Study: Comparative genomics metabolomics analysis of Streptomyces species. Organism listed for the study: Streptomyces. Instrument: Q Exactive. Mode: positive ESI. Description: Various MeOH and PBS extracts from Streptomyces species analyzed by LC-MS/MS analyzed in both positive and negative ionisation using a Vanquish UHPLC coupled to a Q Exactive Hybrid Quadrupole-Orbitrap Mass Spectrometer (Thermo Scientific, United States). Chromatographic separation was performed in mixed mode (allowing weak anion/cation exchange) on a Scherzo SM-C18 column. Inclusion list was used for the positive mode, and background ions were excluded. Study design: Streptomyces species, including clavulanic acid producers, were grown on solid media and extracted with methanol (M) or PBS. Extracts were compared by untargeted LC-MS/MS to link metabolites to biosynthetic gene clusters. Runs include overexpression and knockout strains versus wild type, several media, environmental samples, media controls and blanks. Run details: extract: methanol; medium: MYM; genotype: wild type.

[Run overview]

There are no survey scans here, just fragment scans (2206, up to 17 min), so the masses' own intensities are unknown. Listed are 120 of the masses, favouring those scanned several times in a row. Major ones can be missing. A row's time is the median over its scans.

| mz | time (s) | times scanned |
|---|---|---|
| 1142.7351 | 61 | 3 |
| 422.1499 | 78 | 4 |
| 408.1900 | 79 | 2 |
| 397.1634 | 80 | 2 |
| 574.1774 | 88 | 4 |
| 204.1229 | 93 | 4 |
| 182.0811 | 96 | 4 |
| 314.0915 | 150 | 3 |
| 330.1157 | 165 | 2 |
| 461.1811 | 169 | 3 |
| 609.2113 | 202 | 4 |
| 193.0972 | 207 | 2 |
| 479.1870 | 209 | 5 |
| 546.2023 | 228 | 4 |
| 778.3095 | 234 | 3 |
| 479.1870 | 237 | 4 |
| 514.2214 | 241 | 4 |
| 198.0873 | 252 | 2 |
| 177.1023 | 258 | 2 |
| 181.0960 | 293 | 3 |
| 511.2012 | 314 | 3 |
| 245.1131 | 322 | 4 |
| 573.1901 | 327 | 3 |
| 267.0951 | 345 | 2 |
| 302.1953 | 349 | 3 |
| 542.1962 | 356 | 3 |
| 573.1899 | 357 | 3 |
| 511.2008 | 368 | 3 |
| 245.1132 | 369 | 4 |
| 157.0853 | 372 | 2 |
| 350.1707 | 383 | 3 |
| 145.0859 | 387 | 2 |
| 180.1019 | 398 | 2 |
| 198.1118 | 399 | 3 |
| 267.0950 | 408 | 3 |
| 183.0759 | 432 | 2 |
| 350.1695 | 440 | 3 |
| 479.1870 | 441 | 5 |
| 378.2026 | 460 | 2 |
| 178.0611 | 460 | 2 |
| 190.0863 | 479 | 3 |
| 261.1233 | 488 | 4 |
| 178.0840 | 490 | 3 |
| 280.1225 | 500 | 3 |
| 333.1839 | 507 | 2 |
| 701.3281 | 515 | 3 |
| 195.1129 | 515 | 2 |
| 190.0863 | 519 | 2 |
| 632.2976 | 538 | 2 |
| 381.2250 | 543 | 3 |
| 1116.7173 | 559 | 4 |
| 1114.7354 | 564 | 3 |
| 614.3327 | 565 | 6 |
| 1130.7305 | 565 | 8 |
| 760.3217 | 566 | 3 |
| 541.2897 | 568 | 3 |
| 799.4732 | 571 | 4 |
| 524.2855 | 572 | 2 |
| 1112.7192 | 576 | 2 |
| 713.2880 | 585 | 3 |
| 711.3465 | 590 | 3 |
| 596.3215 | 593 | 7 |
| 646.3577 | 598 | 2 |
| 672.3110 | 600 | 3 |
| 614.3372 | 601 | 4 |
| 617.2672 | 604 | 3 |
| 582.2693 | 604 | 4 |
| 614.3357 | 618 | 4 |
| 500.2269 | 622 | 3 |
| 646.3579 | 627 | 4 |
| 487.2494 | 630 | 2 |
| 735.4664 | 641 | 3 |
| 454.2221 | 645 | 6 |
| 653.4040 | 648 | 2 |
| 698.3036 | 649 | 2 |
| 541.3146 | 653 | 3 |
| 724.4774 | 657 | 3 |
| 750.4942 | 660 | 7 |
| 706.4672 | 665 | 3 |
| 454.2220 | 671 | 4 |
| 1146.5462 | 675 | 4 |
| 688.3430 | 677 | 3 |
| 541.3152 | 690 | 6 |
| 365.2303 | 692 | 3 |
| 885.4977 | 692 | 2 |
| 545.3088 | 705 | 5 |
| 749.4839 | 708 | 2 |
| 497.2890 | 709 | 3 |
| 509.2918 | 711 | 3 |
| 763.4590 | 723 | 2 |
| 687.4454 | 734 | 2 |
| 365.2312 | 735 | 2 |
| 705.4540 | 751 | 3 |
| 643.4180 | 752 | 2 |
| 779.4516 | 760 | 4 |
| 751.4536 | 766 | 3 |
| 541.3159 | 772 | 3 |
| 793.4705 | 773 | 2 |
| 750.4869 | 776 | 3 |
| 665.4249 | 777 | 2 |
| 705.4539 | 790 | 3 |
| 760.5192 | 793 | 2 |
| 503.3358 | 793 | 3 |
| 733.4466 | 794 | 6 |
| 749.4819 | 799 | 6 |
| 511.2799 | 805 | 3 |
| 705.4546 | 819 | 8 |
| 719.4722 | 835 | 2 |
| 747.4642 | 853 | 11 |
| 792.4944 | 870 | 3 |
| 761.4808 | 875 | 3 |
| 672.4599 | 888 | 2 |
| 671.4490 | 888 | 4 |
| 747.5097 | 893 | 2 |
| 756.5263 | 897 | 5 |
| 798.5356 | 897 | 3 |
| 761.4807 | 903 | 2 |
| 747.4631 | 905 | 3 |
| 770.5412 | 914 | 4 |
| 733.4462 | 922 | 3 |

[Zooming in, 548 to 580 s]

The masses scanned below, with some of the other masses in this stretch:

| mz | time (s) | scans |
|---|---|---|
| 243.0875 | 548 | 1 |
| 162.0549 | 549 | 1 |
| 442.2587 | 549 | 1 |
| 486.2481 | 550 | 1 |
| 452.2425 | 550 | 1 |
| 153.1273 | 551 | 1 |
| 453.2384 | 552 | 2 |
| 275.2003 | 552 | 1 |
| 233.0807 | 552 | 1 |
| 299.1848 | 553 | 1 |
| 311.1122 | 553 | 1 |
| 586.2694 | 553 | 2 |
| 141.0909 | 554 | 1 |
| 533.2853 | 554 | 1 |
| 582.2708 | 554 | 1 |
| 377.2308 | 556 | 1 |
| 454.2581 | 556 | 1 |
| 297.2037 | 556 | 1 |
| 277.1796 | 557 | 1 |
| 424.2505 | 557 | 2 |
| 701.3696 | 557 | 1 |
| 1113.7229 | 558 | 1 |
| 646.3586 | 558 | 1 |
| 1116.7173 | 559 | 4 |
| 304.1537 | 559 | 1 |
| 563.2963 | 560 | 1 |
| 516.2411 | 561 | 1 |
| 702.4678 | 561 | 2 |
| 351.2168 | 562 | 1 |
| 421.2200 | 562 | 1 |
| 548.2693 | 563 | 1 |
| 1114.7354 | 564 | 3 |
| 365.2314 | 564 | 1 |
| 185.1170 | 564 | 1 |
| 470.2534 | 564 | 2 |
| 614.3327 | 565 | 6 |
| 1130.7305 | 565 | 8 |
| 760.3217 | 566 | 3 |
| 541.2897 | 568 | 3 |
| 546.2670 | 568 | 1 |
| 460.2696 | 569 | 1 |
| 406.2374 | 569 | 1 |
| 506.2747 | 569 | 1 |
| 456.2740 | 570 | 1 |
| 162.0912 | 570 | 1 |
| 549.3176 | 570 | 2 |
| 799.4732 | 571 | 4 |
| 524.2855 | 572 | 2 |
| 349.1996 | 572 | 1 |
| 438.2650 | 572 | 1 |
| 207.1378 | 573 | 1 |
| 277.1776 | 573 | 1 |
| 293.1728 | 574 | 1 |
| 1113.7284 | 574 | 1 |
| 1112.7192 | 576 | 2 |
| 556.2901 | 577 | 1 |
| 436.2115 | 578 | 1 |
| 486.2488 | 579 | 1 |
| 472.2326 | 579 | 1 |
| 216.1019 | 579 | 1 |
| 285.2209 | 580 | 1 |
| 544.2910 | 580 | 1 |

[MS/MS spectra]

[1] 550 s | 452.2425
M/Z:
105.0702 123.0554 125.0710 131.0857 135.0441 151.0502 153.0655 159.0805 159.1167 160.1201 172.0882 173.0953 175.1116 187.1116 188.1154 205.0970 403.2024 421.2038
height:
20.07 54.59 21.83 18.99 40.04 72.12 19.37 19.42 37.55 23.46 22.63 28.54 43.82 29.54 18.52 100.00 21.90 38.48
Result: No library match. Formula: undetermined. Low-mass fragments fit 159.1167 C12H15+, 131.0857 C10H11+, 125.0710 C6H9N2O+, 123.0554 C6H7N2O+, 105.0702 C8H9+.

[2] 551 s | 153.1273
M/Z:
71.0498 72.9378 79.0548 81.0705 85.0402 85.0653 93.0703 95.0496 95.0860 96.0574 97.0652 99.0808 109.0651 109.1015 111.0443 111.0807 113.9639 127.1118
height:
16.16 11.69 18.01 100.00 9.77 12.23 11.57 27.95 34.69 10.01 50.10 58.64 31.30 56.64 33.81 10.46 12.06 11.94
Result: The ion is C10H17O+.
Annotated peaks:
- 127.1118: C8H15O+ (loss of C2H2)
- 111.0807: C7H11O+ (loss of C3H6)
- 109.1015: C8H13+ (loss of C2H4O)
- 109.0651: C7H9O+ (loss of C3H8)
- 99.0808: C6H11O+ (loss of C4H6)
- 97.0652: C6H9O+ (loss of C4H8)
- 95.0860: C7H11+ (loss of C3H6O)
- 95.0496: C6H7O+ (loss of C4H10)
- 93.0703: C7H9+ (loss of C3H8O)
- 85.0653: C5H9O+ (loss of C5H8)
- 81.0705: C6H9+ (loss of C4H8O)
- 79.0548: C6H7+ (loss of C4H10O)
- 71.0498: C4H7O+ (loss of C6H10)

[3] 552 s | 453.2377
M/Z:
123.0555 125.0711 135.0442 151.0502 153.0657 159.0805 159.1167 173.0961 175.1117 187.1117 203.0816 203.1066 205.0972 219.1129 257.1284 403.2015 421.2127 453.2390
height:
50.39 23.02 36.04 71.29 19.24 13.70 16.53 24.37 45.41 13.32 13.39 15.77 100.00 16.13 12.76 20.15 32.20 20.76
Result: Ion formula probably C26H33N2O5+.
Annotated peaks:
- 453.2390: precursor
- 421.2127: C25H29N2O4+ (loss of CH4O)
- 403.2015: C25H27N2O3+
- 257.1284: C15H17N2O2+ (loss of C11H16O3)
- 219.1129: C12H15N2O2+
- 205.0972: C11H13N2O2+
- 203.1066: C13H15O2+
- 203.0816: C11H11N2O2+
- 187.1117: C13H15O+
- 175.1117: C12H15O+
- 173.0961: C12H13O+
- 159.1167: C12H15+
- 159.0805: C11H11O+
- 153.0657: C7H9N2O2+
- 151.0502: C7H7N2O2+
- 135.0442: C8H7O2+
- 125.0711: C6H9N2O+
- 123.0555: C6H7N2O+

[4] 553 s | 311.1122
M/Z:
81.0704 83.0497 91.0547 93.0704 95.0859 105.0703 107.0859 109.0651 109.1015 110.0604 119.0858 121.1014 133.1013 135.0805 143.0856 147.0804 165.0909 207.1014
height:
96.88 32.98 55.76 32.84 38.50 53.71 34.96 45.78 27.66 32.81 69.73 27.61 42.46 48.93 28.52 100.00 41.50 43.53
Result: The ion is C15H19O7+.
Annotated peaks:
- 207.1014: C12H15O3+ (loss of C3H4O4)
- 165.0909: C10H13O2+ (loss of C5H6O5)
- 147.0804: C10H11O+ (loss of C5H8O6)
- 143.0856: C11H11+ (loss of C4H8O7)
- 135.0805: C9H11O+ (loss of C6H8O6)
- 133.1013: C10H13+ (loss of C5H6O7)
- 121.1014: C9H13+ (loss of C6H6O7)
- 119.0858: C9H11+ (loss of C6H8O7)
- 109.1015: C8H13+
- 109.0651: C7H9O+
- 107.0859: C8H11+
- 105.0703: C8H9+
- 95.0859: C7H11+
- 93.0704: C7H9+
- 91.0547: C7H7+
- 83.0497: C5H7O+
- 81.0704: C6H9+

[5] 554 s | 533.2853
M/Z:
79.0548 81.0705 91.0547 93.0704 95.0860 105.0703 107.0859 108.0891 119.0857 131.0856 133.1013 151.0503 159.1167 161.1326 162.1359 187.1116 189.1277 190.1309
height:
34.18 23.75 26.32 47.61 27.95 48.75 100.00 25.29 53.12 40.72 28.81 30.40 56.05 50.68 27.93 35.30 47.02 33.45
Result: The ion is C28H41N2O8+.
Annotated peaks:
- 189.1277: C13H17O+
- 187.1116: C13H15O+
- 161.1326: C12H17+
- 159.1167: C12H15+
- 151.0503: C7H7N2O2+
- 133.1013: C10H13+
- 131.0856: C10H11+
- 119.0857: C9H11+
- 107.0859: C8H11+
- 105.0703: C8H9+
- 95.0860: C7H11+
- 93.0704: C7H9+
- 91.0547: C7H7+
- 81.0705: C6H9+
- 79.0548: C6H7+

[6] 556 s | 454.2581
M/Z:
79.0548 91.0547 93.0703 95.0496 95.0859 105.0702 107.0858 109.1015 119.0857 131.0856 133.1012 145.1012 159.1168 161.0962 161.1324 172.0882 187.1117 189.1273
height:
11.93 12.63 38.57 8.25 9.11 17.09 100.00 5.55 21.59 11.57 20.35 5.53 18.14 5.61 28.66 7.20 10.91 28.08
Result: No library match. Tentative formulas, best first: C27H36NO5+, score 0.84. Assuming C27H36NO5+: peaks explained: 189.1273 C13H17O+, 187.1117 C13H15O+, 161.1324 C12H17+, 161.0962 C11H13O+, 159.1168 C12H15+, 145.1012 C11H13+, 133.1012 C10H13+, 131.0856 C10H11+, 119.0857 C9H11+, 109.1015 C8H13+, 107.0858 C8H11+, 105.0702 C8H9+, 95.0859 C7H11+, 95.0496 C6H7O+, 93.0703 C7H9+, 91.0547 C7H7+, 79.0548 C6H7+.

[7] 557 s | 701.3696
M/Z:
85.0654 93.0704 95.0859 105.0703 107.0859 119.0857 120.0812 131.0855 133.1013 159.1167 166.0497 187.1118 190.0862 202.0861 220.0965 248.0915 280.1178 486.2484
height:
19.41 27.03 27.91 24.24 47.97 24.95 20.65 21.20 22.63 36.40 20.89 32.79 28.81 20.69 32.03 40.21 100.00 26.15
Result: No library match. Formula: undetermined. Low-mass fragments fit 159.1167 C12H15+, 133.1013 C10H13+, 131.0855 C10H11+, 120.0812 C8H10N+, 119.0857 C9H11+, 107.0859 C8H11+, 105.0703 C8H9+, 95.0859 C7H11+, 93.0704 C7H9+, 85.0654 C5H9O+. Often a marker: 120.0812 (phenylalanine immonium); isomers are possible.

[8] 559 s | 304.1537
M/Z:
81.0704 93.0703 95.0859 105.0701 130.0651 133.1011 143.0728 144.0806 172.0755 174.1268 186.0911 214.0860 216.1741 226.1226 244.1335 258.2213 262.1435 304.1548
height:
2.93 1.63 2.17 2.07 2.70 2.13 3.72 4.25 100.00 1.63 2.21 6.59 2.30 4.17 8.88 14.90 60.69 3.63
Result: Ion formula probably C17H22NO4+.
Annotated peaks:
- 304.1548: precursor
- 262.1435: C15H20NO3+ (loss of C2H2O)
- 244.1335: C15H18NO2+ (loss of C2H4O2)
- 226.1226: C15H16NO+ (loss of C2H6O3)
- 214.0860: C13H12NO2+ (loss of C4H10O2)
- 172.0755: C11H10NO+ (loss of C6H12O3)
- 144.0806: C10H10N+ (loss of C7H12O4)

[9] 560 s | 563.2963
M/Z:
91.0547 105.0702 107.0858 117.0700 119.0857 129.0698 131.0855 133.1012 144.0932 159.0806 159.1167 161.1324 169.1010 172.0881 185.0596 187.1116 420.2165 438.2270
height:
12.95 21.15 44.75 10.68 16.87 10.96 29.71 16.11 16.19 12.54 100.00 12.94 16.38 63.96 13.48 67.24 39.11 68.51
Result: C29H43N2O9+; most likely C29H42N2O9 as [M+H]+. No structure assigned.
Structure candidates for C29H42N2O9 [M+H]+, most likely first:
- COC1C=CC=C(C)C(O)=Nc2cc(O)cc(c2O)C(OC)C(C)CC(OC)C(O)C(C)C=C(C)C1OC(N)=O (0.11)
- COC1=C2CC(C)CC(OC)C(O)C(C)C=C(C)C(OC(N)=O)C(OC)C=CC=C(C)C(=O)NC(=CC1O)C2=O (0.07)
- something else (0.82)
Annotated peaks:
- 438.2270: C26H32NO5+
- 420.2165: C26H30NO4+
- 187.1116: C13H15O+
- 185.0596: C12H9O2+
- 172.0881: C12H12O+•
- 169.1010: C13H13+
- 161.1324: C12H17+
- 159.1167: C12H15+
- 159.0806: C11H11O+
- 144.0932: C11H12+•
- 133.1012: C10H13+
- 131.0855: C10H11+
- 129.0698: C10H9+
- 119.0857: C9H11+
- 117.0700: C9H9+
- 107.0858: C8H11+
- 105.0702: C8H9+
- 91.0547: C7H7+

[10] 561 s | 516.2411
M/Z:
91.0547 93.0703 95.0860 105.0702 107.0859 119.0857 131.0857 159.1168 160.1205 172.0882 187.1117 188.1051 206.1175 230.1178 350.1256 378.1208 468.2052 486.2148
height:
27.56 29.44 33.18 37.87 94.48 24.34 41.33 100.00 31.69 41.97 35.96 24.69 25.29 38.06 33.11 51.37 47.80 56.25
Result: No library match. Formula: undetermined. Low-mass fragments fit 159.1168 C12H15+, 131.0857 C10H11+, 119.0857 C9H11+, 107.0859 C8H11+, 105.0702 C8H9+, 95.0860 C7H11+, 93.0703 C7H9+, 91.0547 C7H7+. Often a marker: 91.0547 (benzyl or tropylium); isomers are possible.

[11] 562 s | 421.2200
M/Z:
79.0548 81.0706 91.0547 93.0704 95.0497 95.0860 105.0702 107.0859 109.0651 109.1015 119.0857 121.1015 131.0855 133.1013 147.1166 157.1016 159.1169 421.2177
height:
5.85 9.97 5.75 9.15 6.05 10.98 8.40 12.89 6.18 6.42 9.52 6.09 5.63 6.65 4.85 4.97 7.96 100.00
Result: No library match. Formula: undetermined. Low-mass fragments fit 159.1169 C12H15+, 157.1016 C12H13+, 147.1166 C11H15+, 133.1013 C10H13+, 131.0855 C10H11+, 121.1015 C9H13+, 119.0857 C9H11+, 109.1015 C8H13+, 109.0651 C7H9O+, 107.0859 C8H11+, 105.0702 C8H9+, 95.0860 C7H11+, 95.0497 C6H7O+, 93.0704 C7H9+, 91.0547 C7H7+, 79.0548 C6H7+. Often a marker: 91.0547 (benzyl or tropylium); isomers are possible.

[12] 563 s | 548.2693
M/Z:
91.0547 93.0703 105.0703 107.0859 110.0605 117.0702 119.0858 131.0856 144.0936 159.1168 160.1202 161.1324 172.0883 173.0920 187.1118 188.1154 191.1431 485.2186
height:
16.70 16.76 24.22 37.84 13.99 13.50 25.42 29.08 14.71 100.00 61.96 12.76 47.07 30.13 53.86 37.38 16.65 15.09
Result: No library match. Formula: undetermined. Low-mass fragments fit 173.0920 C7H13N2O3+, 161.1324 C12H17+, 159.1168 C12H15+, 131.0856 C10H11+, 119.0858 C9H11+, 117.0702 C9H9+, 110.0605 C6H8NO+, 107.0859 C8H11+, 105.0703 C8H9+, 93.0703 C7H9+, 91.0547 C7H7+. Often a marker: 91.0547 (benzyl or tropylium); isomers are possible.

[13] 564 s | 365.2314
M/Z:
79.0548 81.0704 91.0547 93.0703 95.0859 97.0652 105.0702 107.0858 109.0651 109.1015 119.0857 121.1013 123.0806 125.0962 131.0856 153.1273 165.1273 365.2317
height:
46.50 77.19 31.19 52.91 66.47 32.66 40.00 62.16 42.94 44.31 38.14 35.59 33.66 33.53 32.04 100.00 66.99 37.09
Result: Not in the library, but it fragments like 7-hydroxy-1,4a-dimethyl-9-oxo-7-propan-2-yl-2,3,4,4b,5,6,10,10a-octahydrophenanthrene-1-carboxylic acid (CC(C)C1(O)C=C2C(=O)CC3C(C)(C(=O)O)CCCC3(C)C2CC1) offset by +30.0106 = +CH2O. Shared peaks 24, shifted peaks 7. Ion C21H33O5+, neutral C21H32O5. Treat the relationship as a lead only.
Annotated peaks:
- 365.2317: precursor
- 131.0856: C10H11+
- 125.0962: C8H13O+
- 123.0806: C8H11O+
- 121.1013: C9H13+
- 119.0857: C9H11+
- 109.1015: C8H13+
- 109.0651: C7H9O+
- 107.0858: C8H11+
- 105.0702: C8H9+
- 97.0652: C6H9O+
- 95.0859: C7H11+
- 93.0703: C7H9+
- 91.0547: C7H7+
- 81.0704: C6H9+
- 79.0548: C6H7+

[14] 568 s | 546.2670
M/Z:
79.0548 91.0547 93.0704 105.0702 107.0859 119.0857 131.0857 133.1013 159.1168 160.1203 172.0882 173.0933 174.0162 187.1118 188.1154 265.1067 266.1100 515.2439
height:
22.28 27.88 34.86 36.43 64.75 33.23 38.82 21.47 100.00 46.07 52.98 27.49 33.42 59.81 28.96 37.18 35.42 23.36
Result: The ion is C27H41NNaO9+. Another ion of the same compound would help confirm this.
Annotated peaks:
- 266.1100: C21H14+•
- 265.1067: C14H17O5+
- 187.1118: C13H15O+
- 174.0162: C7H5NNaO3+
- 173.0933: C10H14NaO+
- 172.0882: C12H12O+•
- 159.1168: C12H15+
- 133.1013: C10H13+
- 131.0857: C10H11+
- 119.0857: C9H11+
- 107.0859: C8H11+
- 105.0702: C8H9+
- 93.0704: C7H9+
- 91.0547: C7H7+
- 79.0548: C6H7+

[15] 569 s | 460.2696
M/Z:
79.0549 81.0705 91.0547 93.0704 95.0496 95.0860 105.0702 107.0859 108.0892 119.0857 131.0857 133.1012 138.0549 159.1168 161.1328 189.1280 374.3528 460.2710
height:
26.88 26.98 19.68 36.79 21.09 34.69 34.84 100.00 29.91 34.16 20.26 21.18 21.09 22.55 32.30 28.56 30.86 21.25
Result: C26H38NO6+; most likely C26H37NO6 as [M+H]+. No structure assigned.
Annotated peaks:
- 460.2710: precursor
- 189.1280: C13H17O+
- 161.1328: C12H17+
- 159.1168: C12H15+
- 138.0549: C7H8NO2+
- 133.1012: C10H13+
- 131.0857: C10H11+
- 119.0857: C9H11+
- 107.0859: C8H11+
- 105.0702: C8H9+
- 95.0860: C7H11+
- 95.0496: C6H7O+
- 93.0704: C7H9+
- 91.0547: C7H7+
- 81.0705: C6H9+
- 79.0549: C6H7+

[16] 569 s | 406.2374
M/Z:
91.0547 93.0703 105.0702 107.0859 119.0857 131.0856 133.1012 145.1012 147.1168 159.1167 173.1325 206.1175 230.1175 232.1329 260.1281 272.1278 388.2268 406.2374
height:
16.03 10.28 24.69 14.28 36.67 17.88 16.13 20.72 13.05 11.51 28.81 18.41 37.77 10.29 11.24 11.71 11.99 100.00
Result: Ion formula probably C26H32NO3+.
Annotated peaks:
- 406.2374: precursor
- 388.2268: C26H30NO2+ (loss of H2O)
- 272.1278: C16H18NO3+ (loss of C10H14)
- 260.1281: C15H18NO3+ (loss of C11H14)
- 232.1329: C14H18NO2+ (loss of C12H14O)
- 230.1175: C14H16NO2+ (loss of C12H16O)
- 206.1175: C12H16NO2+
- 173.1325: C13H17+
- 159.1167: C12H15+
- 147.1168: C11H15+
- 145.1012: C11H13+
- 133.1012: C10H13+
- 131.0856: C10H11+
- 119.0857: C9H11+
- 107.0859: C8H11+
- 105.0702: C8H9+
- 93.0703: C7H9+
- 91.0547: C7H7+

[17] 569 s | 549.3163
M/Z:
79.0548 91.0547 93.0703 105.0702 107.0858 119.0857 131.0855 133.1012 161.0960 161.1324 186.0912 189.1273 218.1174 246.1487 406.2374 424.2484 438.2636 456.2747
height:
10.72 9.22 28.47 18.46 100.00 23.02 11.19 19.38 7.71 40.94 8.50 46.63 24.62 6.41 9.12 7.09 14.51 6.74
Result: [M+H]+ of C29H44N2O8; a weak lead is Reblastatin, COc1c(O)cc2cc1CC(C)CC(OC)C(O)C(C)C=C(C)C(OC(N)=O)C(OC)CCC=C(C)C(=O)N2 or something close to it.
Structure candidates for C29H44N2O8 [M+H]+, most likely first:
- Reblastatin, COc1c(O)cc2cc1CC(C)CC(OC)C(O)C(C)C=C(C)C(OC(N)=O)C(OC)CCC=C(C)C(=O)N2 (0.10)
- something else (0.90)
Annotated peaks:
- 456.2747: C27H38NO5+ (loss of C2H7NO3)
- 438.2636: C27H36NO4+
- 424.2484: C26H34NO4+
- 406.2374: C26H32NO3+
- 246.1487: C15H20NO2+
- 218.1174: C13H16NO2+
- 189.1273: C13H17O+
- 186.0912: C12H12NO+
- 161.1324: C12H17+
- 161.0960: C11H13O+
- 133.1012: C10H13+
- 131.0855: C10H11+
- 119.0857: C9H11+
- 107.0858: C8H11+
- 105.0702: C8H9+
- 93.0703: C7H9+
- 91.0547: C7H7+
- 79.0548: C6H7+

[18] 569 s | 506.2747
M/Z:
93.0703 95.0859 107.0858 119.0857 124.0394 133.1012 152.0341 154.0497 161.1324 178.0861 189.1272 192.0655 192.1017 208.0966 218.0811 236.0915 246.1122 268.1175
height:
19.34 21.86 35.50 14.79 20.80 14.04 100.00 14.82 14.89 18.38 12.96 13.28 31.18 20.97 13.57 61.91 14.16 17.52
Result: C27H40NO8+; most likely C27H39NO8 as [M+H]+. No structure assigned.
Structure candidates for C27H39NO8 [M+H]+, most likely first:
- COC1CCC=C(C)C(=O)NC2=CC(=O)C(O)=C(CC(C)CC(OC)C(O)C(C)C=C(C)C1O)C2=O (in silico) (0.12)
- something else (0.88)
Annotated peaks:
- 268.1175: C13H18NO5+
- 246.1122: C14H16NO3+
- 236.0915: C12H14NO4+
- 218.0811: C12H12NO3+
- 208.0966: C11H14NO3+
- 192.1017: C11H14NO2+
- 192.0655: C10H10NO3+
- 189.1272: C13H17O+
- 178.0861: C10H12NO2+
- 161.1324: C12H17+
- 154.0497: C7H8NO3+
- 152.0341: C7H6NO3+
- 133.1012: C10H13+
- 124.0394: C6H6NO2+
- 119.0857: C9H11+
- 107.0858: C8H11+
- 95.0859: C7H11+
- 93.0703: C7H9+

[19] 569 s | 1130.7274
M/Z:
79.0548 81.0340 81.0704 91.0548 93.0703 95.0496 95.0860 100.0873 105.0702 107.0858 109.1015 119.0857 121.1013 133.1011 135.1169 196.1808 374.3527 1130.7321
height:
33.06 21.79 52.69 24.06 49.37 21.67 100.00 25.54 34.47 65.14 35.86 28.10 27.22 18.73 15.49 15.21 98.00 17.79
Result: The ion is C58H104N3O18+. Likely class: Macrolides and analogues.
Annotated peaks:
- 1130.7321: precursor
- 374.3527: C24H44N3+
- 196.1808: C11H22N3+
- 135.1169: C10H15+
- 133.1011: C10H13+
- 121.1013: C9H13+
- 119.0857: C9H11+
- 109.1015: C8H13+
- 107.0858: C8H11+
- 105.0702: C8H9+
- 100.0873: C4H10N3+
- 95.0860: C7H11+
- 95.0496: C6H7O+
- 93.0703: C7H9+
- 91.0548: C7H7+
- 81.0704: C6H9+
- 81.0340: C5H5O+
- 79.0548: C6H7+

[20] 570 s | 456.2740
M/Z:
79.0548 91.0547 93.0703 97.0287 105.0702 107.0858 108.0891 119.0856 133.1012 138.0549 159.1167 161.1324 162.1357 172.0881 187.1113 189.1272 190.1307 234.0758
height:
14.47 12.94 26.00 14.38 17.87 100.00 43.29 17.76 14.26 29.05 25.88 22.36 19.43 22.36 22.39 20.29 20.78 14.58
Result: C27H38NO5+; most likely C27H37NO5 as [M+H]+. No structure assigned.
Annotated peaks:
- 234.0758: C12H12NO4+
- 189.1272: C13H17O+
- 187.1113: C13H15O+
- 172.0881: C12H12O+•
- 161.1324: C12H17+
- 159.1167: C12H15+
- 138.0549: C7H8NO2+
- 133.1012: C10H13+
- 119.0856: C9H11+
- 107.0858: C8H11+
- 105.0702: C8H9+
- 97.0287: C5H5O2+
- 93.0703: C7H9+
- 91.0547: C7H7+
- 79.0548: C6H7+

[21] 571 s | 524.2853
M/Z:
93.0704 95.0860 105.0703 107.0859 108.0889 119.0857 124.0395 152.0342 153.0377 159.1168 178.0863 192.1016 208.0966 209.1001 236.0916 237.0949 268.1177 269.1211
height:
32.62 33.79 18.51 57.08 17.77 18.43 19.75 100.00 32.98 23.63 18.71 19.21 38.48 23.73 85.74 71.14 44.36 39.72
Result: The ion is C27H42NO9+.
Annotated peaks:
- 269.1211: C20H15N+•
- 268.1177: C13H18NO5+
- 236.0916: C12H14NO4+
- 208.0966: C11H14NO3+
- 192.1016: C11H14NO2+
- 178.0863: C10H12NO2+
- 159.1168: C12H15+
- 152.0342: C7H6NO3+
- 124.0395: C6H6NO2+
- 119.0857: C9H11+
- 107.0859: C8H11+
- 105.0703: C8H9+
- 95.0860: C7H11+
- 93.0704: C7H9+

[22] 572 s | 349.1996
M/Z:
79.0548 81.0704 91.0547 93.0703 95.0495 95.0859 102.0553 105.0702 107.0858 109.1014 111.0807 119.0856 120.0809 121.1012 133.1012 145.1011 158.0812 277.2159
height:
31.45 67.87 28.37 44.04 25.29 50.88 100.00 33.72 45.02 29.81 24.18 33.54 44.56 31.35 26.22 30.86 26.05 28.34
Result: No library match. Formula: undetermined. Low-mass fragments fit 158.0812 C7H12NO3+, 145.1011 C11H13+, 133.1012 C10H13+, 121.1012 C9H13+, 120.0809 C8H10N+, 119.0856 C9H11+, 111.0807 C7H11O+, 109.1014 C8H13+, 107.0858 C8H11+, 105.0702 C8H9+, 102.0553 C4H8NO2+, 95.0859 C7H11+, 95.0495 C6H7O+, 93.0703 C7H9+, 91.0547 C7H7+, 81.0704 C6H9+, 79.0548 C6H7+. Often a marker: 120.0809 (phenylalanine immonium), 91.0547 (benzyl or tropylium); isomers are possible.

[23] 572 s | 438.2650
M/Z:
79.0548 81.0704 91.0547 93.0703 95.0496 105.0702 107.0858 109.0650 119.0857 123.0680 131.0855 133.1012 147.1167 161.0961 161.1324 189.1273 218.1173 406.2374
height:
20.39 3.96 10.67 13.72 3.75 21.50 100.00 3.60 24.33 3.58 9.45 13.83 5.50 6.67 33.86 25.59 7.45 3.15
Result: Comes out with scan 20, and the two masses fit one molecule, C27H37NO5, as [M+H]+ there and [M+H-H2O]+ here. So this ion is probably C27H36NO4+.
Annotated peaks:
- 218.1173: C13H16NO2+
- 189.1273: C13H17O+
- 161.1324: C12H17+
- 161.0961: C11H13O+
- 147.1167: C11H15+
- 133.1012: C10H13+
- 131.0855: C10H11+
- 119.0857: C9H11+
- 107.0858: C8H11+
- 105.0702: C8H9+
- 93.0703: C7H9+
- 91.0547: C7H7+
- 79.0548: C6H7+

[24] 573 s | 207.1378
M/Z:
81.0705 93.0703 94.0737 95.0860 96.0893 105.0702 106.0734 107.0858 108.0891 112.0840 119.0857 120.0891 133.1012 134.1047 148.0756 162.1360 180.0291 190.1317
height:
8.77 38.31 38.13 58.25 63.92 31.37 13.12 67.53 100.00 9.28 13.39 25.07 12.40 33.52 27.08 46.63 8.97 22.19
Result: C13H19O2+; most likely C13H18O2 as [M+H]+. No structure assigned. Some main peaks are unassigned, so the spectrum may be mixed.

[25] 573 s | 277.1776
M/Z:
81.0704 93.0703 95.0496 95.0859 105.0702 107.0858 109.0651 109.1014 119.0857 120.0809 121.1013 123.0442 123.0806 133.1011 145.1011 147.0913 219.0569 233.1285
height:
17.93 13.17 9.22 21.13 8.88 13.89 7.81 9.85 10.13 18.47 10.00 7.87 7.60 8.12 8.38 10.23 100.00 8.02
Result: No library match. Formula: undetermined. Low-mass fragments fit 123.0806 C8H11O+, 121.1013 C9H13+, 109.1014 C8H13+, 109.0651 C7H9O+, 107.0858 C8H11+, 95.0859 C7H11+, 95.0496 C6H7O+, 93.0703 C7H9+, 81.0704 C6H9+.

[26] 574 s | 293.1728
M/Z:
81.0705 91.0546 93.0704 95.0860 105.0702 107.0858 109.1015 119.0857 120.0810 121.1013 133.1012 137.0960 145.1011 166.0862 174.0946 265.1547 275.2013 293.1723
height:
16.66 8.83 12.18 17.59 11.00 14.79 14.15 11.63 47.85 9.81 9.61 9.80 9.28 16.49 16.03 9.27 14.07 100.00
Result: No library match. Formula: undetermined. Low-mass fragments fit 145.1011 C11H13+, 137.0960 C9H13O+, 121.1013 C9H13+, 120.0810 C8H10N+, 109.1015 C8H13+, 107.0858 C8H11+, 95.0860 C7H11+, 93.0704 C7H9+, 91.0546 C7H7+, 81.0705 C6H9+. Often a marker: 120.0810 (phenylalanine immonium), 91.0546 (benzyl or tropylium); isomers are possible.

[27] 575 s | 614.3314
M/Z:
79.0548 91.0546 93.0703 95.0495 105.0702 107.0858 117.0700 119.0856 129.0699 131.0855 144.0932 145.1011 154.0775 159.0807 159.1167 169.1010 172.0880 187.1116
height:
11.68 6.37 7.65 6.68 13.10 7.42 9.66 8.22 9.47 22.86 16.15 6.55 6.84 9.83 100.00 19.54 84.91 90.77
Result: Ion formula probably C34H48NO9+.
Annotated peaks:
- 187.1116: C13H15O+
- 172.0880: C12H12O+•
- 169.1010: C13H13+
- 159.1167: C12H15+
- 159.0807: C11H11O+
- 145.1011: C11H13+
- 144.0932: C11H12+•
- 131.0855: C10H11+
- 129.0699: C10H9+
- 119.0856: C9H11+
- 117.0700: C9H9+
- 107.0858: C8H11+
- 105.0702: C8H9+
- 95.0495: C6H7O+
- 93.0703: C7H9+
- 91.0546: C7H7+
- 79.0548: C6H7+

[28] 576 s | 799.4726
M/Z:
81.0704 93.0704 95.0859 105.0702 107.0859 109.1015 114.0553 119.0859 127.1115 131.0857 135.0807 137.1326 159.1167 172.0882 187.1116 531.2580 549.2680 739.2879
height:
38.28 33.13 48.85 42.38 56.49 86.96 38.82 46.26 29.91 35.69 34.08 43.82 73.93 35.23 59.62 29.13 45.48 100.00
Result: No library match. Formula: undetermined. Low-mass fragments fit 159.1167 C12H15+, 137.1326 C10H17+, 135.0807 C9H11O+, 131.0857 C10H11+, 127.1115 C8H15O+, 119.0859 C9H11+, 114.0553 C5H8NO2+, 109.1015 C8H13+, 107.0859 C8H11+, 105.0702 C8H9+, 95.0859 C7H11+, 93.0704 C7H9+, 81.0704 C6H9+.

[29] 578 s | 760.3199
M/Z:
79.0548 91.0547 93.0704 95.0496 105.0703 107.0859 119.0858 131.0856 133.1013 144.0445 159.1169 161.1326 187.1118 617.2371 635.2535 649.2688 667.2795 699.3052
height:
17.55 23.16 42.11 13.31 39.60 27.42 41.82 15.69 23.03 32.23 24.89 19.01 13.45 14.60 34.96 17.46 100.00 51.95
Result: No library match. Formula: undetermined. Low-mass fragments fit 161.1326 C12H17+, 159.1169 C12H15+, 133.1013 C10H13+, 131.0856 C10H11+, 119.0858 C9H11+, 107.0859 C8H11+, 105.0703 C8H9+, 95.0496 C6H7O+, 93.0704 C7H9+, 91.0547 C7H7+, 79.0548 C6H7+. Often a marker: 91.0547 (benzyl or tropylium); isomers are possible.

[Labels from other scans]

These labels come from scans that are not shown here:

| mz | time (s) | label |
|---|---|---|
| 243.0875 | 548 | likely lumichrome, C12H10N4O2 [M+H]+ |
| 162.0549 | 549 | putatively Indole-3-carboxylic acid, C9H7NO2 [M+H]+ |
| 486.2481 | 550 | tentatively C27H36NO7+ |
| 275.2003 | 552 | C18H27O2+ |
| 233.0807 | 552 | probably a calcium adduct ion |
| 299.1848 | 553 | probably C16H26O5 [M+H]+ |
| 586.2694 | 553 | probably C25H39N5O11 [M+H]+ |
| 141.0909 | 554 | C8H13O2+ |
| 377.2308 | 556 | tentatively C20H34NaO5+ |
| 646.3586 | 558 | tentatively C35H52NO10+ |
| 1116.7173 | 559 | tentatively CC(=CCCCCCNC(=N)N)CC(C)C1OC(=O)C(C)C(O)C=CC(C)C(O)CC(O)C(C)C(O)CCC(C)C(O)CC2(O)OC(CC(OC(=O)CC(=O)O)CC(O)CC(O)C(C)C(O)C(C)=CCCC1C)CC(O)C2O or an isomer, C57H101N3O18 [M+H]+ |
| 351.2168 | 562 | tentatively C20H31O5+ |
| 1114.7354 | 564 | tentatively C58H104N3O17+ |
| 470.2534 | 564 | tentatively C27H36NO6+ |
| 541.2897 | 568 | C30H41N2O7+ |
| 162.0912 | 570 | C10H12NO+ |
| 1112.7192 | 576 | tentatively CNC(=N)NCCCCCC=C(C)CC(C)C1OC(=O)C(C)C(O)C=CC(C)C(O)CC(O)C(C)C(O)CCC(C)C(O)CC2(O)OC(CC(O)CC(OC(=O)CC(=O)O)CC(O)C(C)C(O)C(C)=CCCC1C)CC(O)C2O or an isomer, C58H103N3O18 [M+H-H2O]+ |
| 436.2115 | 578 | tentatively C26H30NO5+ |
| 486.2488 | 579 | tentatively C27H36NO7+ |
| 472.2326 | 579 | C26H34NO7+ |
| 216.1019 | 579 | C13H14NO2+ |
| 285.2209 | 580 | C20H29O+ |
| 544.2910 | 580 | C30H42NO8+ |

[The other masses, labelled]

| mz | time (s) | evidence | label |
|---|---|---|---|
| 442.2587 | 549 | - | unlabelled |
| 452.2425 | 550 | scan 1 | unlabelled |
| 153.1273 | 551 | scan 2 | C10H17O+ |
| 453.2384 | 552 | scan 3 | tentatively C26H33N2O5+ |
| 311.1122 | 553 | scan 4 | C15H19O7+ |
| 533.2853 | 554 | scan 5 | C28H41N2O8+ |
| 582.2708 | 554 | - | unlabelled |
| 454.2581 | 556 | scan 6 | unlabelled |
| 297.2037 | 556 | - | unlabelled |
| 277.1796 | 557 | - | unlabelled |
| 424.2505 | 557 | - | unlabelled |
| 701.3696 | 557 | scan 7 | unlabelled |
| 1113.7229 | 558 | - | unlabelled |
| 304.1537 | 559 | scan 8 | tentatively C17H22NO4+ |
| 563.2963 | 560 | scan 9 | probably C29H42N2O9 [M+H]+ |
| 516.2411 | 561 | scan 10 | unlabelled |
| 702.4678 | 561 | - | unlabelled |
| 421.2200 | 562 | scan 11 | unlabelled |
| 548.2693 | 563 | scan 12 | unlabelled |
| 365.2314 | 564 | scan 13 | C21H33O5+ |
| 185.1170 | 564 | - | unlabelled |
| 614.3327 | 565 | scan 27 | tentatively C34H48NO9+ |
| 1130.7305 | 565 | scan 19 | C58H104N3O18+ |
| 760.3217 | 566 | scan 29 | unlabelled |
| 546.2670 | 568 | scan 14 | probably C27H41NNaO9+ |
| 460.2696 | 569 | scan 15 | probably C26H37NO6 [M+H]+ |
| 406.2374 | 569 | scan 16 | tentatively C26H32NO3+ |
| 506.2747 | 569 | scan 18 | probably C27H39NO8 [M+H]+ |
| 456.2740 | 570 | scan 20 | probably C27H37NO5 [M+H]+ |
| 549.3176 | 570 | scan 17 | tentatively Reblastatin or an isomer, C29H44N2O8 [M+H]+ |
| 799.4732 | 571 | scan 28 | unlabelled |
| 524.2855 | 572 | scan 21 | C27H42NO9+ |
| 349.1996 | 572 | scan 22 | unlabelled |
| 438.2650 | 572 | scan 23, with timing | probably [M+H-H2O]+ of the molecule that gives 456.2740 (C27H37NO5) |
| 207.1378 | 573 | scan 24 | probably C13H18O2 [M+H]+ (the spectrum may be mixed) |
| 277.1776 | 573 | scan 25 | unlabelled |
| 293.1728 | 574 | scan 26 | unlabelled |
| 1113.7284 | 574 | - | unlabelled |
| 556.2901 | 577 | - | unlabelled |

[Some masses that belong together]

- At 570 s, 2 masses probably come from one molecule, C27H37NO5: 456.2740 [M+H]+ and 438.2650 [M+H-H2O]+.